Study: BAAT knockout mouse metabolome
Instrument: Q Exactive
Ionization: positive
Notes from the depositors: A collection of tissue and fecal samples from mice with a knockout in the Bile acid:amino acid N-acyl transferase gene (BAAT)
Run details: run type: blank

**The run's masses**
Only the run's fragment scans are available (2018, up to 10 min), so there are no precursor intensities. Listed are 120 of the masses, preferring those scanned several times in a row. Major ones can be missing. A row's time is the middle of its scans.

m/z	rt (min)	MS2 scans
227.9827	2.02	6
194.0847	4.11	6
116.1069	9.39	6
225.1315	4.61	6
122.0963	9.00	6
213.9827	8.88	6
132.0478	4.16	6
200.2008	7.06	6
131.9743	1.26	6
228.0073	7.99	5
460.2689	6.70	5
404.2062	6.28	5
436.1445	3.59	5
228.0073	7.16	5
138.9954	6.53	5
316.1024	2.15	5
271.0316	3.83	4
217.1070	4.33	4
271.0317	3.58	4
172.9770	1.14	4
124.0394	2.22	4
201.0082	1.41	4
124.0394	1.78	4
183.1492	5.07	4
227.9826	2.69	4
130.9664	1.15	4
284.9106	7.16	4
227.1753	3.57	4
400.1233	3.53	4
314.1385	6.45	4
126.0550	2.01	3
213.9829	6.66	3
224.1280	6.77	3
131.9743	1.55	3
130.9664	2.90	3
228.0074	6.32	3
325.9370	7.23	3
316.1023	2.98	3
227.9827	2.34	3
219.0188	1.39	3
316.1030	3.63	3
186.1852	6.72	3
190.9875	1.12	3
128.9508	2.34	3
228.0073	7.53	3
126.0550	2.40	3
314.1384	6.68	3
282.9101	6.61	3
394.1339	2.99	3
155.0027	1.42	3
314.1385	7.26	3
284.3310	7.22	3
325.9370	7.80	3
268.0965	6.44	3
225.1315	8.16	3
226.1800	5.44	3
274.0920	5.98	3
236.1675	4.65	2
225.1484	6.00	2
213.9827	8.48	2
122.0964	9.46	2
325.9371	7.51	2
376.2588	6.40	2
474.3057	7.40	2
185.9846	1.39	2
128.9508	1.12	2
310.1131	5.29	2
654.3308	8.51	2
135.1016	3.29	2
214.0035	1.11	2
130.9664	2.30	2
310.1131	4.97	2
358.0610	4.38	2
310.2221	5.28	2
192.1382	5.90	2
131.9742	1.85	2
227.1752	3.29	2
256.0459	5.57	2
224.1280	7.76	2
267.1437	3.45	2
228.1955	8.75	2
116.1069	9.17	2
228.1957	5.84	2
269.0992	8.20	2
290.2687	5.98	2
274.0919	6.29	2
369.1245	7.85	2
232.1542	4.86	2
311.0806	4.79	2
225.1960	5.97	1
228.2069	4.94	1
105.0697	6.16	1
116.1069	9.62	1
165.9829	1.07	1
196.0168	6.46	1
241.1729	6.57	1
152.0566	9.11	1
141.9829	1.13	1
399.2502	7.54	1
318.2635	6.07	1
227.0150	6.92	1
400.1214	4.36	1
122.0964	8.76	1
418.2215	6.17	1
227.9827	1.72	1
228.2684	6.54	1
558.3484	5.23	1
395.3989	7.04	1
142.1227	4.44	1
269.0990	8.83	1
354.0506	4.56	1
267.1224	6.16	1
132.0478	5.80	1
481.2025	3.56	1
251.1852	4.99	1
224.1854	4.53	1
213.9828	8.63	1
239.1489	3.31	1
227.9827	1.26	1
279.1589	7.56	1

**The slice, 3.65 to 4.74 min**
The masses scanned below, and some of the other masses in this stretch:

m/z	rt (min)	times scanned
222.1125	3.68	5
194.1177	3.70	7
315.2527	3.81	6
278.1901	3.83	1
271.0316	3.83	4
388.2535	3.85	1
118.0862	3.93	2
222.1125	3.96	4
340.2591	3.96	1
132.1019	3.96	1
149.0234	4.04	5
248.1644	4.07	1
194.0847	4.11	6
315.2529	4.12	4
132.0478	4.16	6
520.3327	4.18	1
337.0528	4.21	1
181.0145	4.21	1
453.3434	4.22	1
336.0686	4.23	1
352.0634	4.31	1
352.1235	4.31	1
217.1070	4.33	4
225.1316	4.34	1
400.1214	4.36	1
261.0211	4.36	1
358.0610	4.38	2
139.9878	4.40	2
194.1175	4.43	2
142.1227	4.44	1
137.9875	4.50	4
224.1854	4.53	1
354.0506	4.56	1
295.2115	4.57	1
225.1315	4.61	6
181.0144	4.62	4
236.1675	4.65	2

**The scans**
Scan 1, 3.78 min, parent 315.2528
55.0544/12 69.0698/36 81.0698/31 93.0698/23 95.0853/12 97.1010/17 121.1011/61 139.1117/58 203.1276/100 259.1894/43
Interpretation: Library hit: Dibutyl sebacate; C18H34O4; [M+H]+; C(CCCCCC(=O)OCCCC)CCC(=O)OCCCC. Compound class: Lipids and lipid-like molecules > Fatty Acyls.

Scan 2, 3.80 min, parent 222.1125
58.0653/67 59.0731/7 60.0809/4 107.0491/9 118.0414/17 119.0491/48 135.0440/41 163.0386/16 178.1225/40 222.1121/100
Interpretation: The ion is C12H16NO3+. (p = 1.00)

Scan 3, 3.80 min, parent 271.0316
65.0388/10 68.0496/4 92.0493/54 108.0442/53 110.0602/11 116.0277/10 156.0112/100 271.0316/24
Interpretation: Level 2: sulfamethizole | C9H10N4O2S2 | [M+H]+ | Cc1nnc(NS(=O)(=O)c2ccc(N)cc2)s1

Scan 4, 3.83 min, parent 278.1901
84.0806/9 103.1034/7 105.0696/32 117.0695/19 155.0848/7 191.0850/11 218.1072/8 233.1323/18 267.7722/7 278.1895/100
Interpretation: The ion is C20H24N+. (p = 1.00)

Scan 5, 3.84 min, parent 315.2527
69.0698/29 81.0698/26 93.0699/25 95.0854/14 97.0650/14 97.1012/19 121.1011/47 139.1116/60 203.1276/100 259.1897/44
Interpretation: Peaks explained: 203.1276 C10H19O4+, 139.1116 C9H15O+. [M+H]+, C18H34O4, C(CCCCCCC(=O)OCCCC)CC(=O)OCCCC, Dibutyl sebacate [level 2]. Compound class: Lipids and lipid-like molecules > Fatty Acyls.

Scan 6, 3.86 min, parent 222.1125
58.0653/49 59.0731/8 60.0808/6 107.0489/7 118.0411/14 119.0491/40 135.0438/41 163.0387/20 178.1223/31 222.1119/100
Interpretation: Fragment formulas: 135.0438 C8H7O2+, 58.0653 C3H8N+. The ion is C12H16NO3+. (p = 1.00)

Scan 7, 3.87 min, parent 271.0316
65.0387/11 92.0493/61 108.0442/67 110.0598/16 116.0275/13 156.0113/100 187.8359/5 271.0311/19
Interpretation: Assigned ions: 156.0113 C6H6NO2S+, 110.0598 C6H8NO+, 108.0442 C6H6NO+, 92.0493 C6H6N+. [M+H]+ of sulfamethizole (C9H10N4O2S2); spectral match. Cc1nnc(NS(=O)(=O)c2ccc(N)cc2)s1. Class: Benzenoids / Benzene and substituted derivatives.

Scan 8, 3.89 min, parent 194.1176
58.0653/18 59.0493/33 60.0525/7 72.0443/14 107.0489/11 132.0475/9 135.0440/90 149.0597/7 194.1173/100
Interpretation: The ion is C11H16NO2+. (p = 1.00).
Candidates for C11H16NO2 [M]+, with the chance of each:
  (4-carboxyphenyl)methyl-trimethylazanium, C[N+](C)(C)Cc1ccc(C(=O)O)cc1 33%
  something else 67%

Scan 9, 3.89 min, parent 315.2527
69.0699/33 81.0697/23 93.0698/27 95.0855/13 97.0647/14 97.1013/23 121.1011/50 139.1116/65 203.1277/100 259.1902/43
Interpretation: Neutral losses: C4H8 (butene) to 259.1902. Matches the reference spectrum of Dibutyl sebacate. Formula C18H34O4, ion [M+H]+, structure CCCCOC(=O)CCCCCCCCC(=O)OCCCC.

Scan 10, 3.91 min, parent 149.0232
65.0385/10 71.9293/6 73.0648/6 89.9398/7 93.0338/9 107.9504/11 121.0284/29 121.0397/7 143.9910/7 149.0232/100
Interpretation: The ion is C8H5O3+. (p = 1.00)

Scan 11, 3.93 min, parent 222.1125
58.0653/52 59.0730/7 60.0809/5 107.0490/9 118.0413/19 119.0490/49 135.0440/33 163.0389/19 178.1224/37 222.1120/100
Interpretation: The ion is C12H16NO3+. (p = 1.00)

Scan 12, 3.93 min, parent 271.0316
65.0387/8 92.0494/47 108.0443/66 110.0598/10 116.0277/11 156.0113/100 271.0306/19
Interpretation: C9H10N4O2S2, seen as [M+H]+. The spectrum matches sulfamethizole, Cc1nnc(NS(=O)(=O)c2ccc(N)cc2)s1 (MSI level 2).

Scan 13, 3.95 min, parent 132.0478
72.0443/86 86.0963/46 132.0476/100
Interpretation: The ion is C5H10NOS+. May be an in-source fragment. (p = 0.92)

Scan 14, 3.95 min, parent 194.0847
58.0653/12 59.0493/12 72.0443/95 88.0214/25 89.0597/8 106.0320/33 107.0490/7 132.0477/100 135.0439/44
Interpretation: Fragment formulas: 132.0477 C5H10NOS+, 72.0443 C3H6NO+. C7H16NO3S+; most likely C7H15NO3S as [M+H]+. No structure assigned. (p = 0.94).
Candidates for C7H15NO3S [M+H]+, with the chance of each:
  CN(C)C(=S)OCCOCCO (in silico) 10%
  CC(OCCO)SC(=O)N(C)C (in silico) 3%
  something else 87%

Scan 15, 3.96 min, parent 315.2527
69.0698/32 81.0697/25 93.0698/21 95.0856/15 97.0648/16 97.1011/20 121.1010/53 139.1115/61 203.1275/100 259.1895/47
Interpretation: [M+H]+ of Dibutyl sebacate (C18H34O4); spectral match. CCCCOC(=O)CCCCCCCCC(=O)OCCCC

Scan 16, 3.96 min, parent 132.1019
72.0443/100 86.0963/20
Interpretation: C6H14NO2+; most likely C6H13NO2 as [M+H]+. No structure assigned. (p = 0.92)

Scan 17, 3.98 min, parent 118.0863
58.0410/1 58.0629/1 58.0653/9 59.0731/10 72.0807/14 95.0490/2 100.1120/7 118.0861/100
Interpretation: Peaks explained: 72.0807 C4H10N+, 58.0653 C3H8N+. The ion is C5H12NO2+. (p = 1.00)

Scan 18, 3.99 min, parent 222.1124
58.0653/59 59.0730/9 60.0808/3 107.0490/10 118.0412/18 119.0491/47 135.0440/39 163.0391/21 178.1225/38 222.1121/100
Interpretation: The ion is C12H16NO3+. (p = 1.00)

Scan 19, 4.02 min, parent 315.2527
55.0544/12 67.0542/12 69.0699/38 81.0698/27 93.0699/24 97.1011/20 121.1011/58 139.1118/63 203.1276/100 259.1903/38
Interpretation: Assigned ions: 259.1903 C14H27O4+, 203.1276 C10H19O4+, 139.1118 C9H15O+, 121.1011 C9H13+, 81.0698 C6H9+, 69.0699 C5H9+. Level 2: Dibutyl sebacate | C18H34O4 | [M+H]+ | CCCCOC(=O)CCCCCCCCC(=O)OCCCC. (Lipids and lipid-like molecules > Fatty Acyls)

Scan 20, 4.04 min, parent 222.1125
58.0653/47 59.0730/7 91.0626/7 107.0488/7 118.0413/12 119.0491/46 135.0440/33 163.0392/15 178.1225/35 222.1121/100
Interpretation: The ion is C12H16NO3+. (p = 1.00)

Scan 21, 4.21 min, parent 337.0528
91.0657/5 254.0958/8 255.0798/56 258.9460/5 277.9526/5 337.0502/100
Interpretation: Ranked ion formulas (unconfirmed): C19H11ClFN2O+ 0.15; C19H13O4S+ 0.08. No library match.

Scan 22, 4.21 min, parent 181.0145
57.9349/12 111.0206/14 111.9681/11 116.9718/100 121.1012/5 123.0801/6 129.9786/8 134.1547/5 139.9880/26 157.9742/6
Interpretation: Likely inorganic or metal-containing ion. (p = 0.80)

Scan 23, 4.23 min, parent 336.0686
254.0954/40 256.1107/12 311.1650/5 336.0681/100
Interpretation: Neutral losses: SO3 to 256.1107. Tentative composition C19H14NO3S+. A better scan would help confirm this. (p = 0.70).
Candidates for C19H13NO3S [M+H]+, with the chance of each:
  3-benzo[b]quinolizin-5-ium-11-ylbenzenesulfonic acid, O=S(=O)([O-])c1cccc(-c2c3ccccc3c[n+]3ccccc23)c1 24%
  2-phenanthridin-6-ylbenzenesulfonic acid, O=S(=O)(O)c1ccccc1-c1nc2ccccc2c2ccccc12 8%
  something else 68%

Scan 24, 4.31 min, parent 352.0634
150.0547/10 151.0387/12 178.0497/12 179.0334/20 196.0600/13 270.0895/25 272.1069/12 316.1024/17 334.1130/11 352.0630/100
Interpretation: Neutral losses: SO3 to 272.1069. Tentative composition C19H14NO4S+. A better scan would help confirm this.

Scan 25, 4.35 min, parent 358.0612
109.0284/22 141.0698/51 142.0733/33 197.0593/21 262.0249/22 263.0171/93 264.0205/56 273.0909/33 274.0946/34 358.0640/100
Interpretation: Likely metal adduct ion. (p = 0.66)

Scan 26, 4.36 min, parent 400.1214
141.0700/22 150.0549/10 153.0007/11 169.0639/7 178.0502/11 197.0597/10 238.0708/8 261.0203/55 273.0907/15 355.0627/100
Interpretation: Neutral losses: C2H7N to 355.0627. Tentative composition C21H22NO5S+. A better scan would help confirm this. (p = 0.75)

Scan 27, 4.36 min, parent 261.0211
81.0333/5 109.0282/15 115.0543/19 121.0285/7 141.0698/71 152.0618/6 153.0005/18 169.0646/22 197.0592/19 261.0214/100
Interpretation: C13H9O4S+; most likely C13H8O4S as [M+H]+. No structure assigned. (p = 0.82).
Candidates for C13H8O4S [M+H]+, with the chance of each:
  O=C1Oc2ccccc2S(=O)(=O)c2ccccc21 (in silico) 7%
  3-hydroxy-10,10-dioxothioxanthen-9-one, O=C1c2ccccc2S(=O)(=O)c2cc(O)ccc21 6%
  O=C1c2ccccc2OS(=O)(=O)c2ccccc21 (in silico) 5%
  10,10-dioxophenoxathiine-3-carbaldehyde, O=Cc1ccc2c(c1)Oc1ccccc1S2(=O)=O 3%
  something else 79%

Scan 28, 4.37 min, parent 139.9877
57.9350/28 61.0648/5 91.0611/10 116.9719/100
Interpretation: Likely inorganic or metal-containing ion. A better scan would help confirm this. (p = 0.78)

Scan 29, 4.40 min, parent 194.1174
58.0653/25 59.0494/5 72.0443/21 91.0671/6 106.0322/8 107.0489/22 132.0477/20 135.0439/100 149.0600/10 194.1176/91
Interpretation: Neutral losses: C2H7N to 149.0600, C3H9N to 135.0439. Peaks explained: 135.0439 C8H7O2+, 107.0489 C7H7O+, 58.0653 C3H8N+. Tentatively (4-carboxyphenyl)methyl-trimethylazanium, C[N+](C)(C)Cc1ccc(C(=O)O)cc1 (C11H16NO2, [M]+). (p = 0.54).
Candidates for C11H16NO2 [M]+, with the chance of each:
  (4-carboxyphenyl)methyl-trimethylazanium, C[N+](C)(C)Cc1ccc(C(=O)O)cc1 54%
  (3-carboxyphenyl)methyl-trimethylazanium, C[N+](C)(C)Cc1cccc(C(=O)O)c1 6%
  something else 40%

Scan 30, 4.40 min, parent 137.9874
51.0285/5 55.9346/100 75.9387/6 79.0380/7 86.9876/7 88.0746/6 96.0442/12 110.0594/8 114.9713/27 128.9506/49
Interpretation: Likely inorganic or metal-containing ion. (p = 0.80)

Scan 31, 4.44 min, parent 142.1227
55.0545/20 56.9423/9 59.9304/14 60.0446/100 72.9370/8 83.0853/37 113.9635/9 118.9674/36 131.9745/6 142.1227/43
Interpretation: C8H16NO+; most likely C8H15NO as [M+H]+. No structure assigned. (p = 0.86).
Candidates for C8H15NO [M+H]+, with the chance of each:
  N-Cyclohexylacetamide, CC(=O)NC1CCCCC1 49%
  something else 51%

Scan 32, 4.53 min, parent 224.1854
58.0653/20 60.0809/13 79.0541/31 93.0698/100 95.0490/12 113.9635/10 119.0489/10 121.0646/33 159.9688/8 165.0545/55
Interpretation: Tentative composition C10H26NO4+. (p = 0.65)

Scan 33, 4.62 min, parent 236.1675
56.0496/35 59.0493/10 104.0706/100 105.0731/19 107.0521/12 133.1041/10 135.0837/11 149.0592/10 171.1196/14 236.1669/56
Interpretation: By mass alone: 104.0706 C4H10NO2+, 59.0493 C3H7O+. Ranked ion formulas (unconfirmed): C11H26NO2S+ 0.58. The first would be C11H25NO2S as [M+H]+. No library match.

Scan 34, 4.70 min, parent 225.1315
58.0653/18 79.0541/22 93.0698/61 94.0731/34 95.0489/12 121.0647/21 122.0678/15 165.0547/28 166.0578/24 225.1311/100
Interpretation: Neutral losses: C3H9N to 166.0578. By mass alone: 121.0647 C8H9O+, 95.0489 C6H7O+, 93.0698 C7H9+, 79.0541 C6H7+, 58.0653 C3H8N+. No confident formula. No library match.

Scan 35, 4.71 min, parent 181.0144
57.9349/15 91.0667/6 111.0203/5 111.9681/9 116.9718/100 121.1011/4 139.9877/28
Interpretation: Likely inorganic or metal-containing ion. (p = 0.80)

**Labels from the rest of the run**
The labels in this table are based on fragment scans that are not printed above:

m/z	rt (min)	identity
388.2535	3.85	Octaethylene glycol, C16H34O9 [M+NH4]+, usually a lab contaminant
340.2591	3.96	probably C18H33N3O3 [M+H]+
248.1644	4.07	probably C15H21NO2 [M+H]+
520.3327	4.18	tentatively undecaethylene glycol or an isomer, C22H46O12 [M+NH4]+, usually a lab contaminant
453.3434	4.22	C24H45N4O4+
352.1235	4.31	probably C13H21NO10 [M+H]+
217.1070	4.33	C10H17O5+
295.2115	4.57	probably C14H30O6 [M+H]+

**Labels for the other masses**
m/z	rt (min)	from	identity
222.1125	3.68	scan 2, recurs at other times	C12H16NO3+ (perhaps background, or a peak's tail)
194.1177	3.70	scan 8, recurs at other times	C11H16NO2+ (perhaps background, or a peak's tail)
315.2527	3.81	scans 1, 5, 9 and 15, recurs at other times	putatively Dibutyl sebacate, C18H34O4 [M+H]+, usually a lab contaminant (perhaps background, or a peak's tail)
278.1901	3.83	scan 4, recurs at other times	C20H24N+ (perhaps background, or a peak's tail)
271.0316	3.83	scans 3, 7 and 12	putatively sulfamethizole, C9H10N4O2S2 [M+H]+, often an added standard
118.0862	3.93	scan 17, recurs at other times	C5H12NO2+ (perhaps background, or a peak's tail)
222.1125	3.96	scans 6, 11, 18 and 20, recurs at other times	C12H16NO3+ (perhaps background, or a peak's tail)
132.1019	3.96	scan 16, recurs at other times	probably C6H13NO2 [M+H]+ (perhaps background, or a peak's tail)
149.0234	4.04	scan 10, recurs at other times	C8H5O3+ (perhaps background, or a peak's tail)
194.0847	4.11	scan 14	probably C7H15NO3S [M+H]+
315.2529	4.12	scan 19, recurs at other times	putatively Dibutyl sebacate, C18H34O4 [M+H]+, usually a lab contaminant (perhaps background, or a peak's tail)
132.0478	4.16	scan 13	probably C5H10NOS+
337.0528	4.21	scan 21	unknown
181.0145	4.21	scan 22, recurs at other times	probably an inorganic or metal-containing ion (perhaps background, or a peak's tail)
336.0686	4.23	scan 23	tentatively C19H14NO3S+
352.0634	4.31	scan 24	tentatively C19H14NO4S+
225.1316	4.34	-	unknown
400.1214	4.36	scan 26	tentatively C21H22NO5S+
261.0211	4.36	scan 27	probably C13H8O4S [M+H]+
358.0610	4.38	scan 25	probably a metal adduct ion
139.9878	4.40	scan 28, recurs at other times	probably an inorganic or metal-containing ion (perhaps background, or a peak's tail)
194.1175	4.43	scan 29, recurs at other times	tentatively (4-carboxyphenyl)methyl-trimethylazanium, C11H16NO2 [M]+, usually a lab contaminant (perhaps background, or a peak's tail)
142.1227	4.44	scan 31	probably C8H15NO [M+H]+
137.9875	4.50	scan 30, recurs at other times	probably an inorganic or metal-containing ion (perhaps background, or a peak's tail)
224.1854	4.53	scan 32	tentatively C10H26NO4+
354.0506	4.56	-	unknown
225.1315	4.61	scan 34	unknown
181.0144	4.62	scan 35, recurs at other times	probably an inorganic or metal-containing ion (perhaps background, or a peak's tail)
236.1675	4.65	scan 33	unknown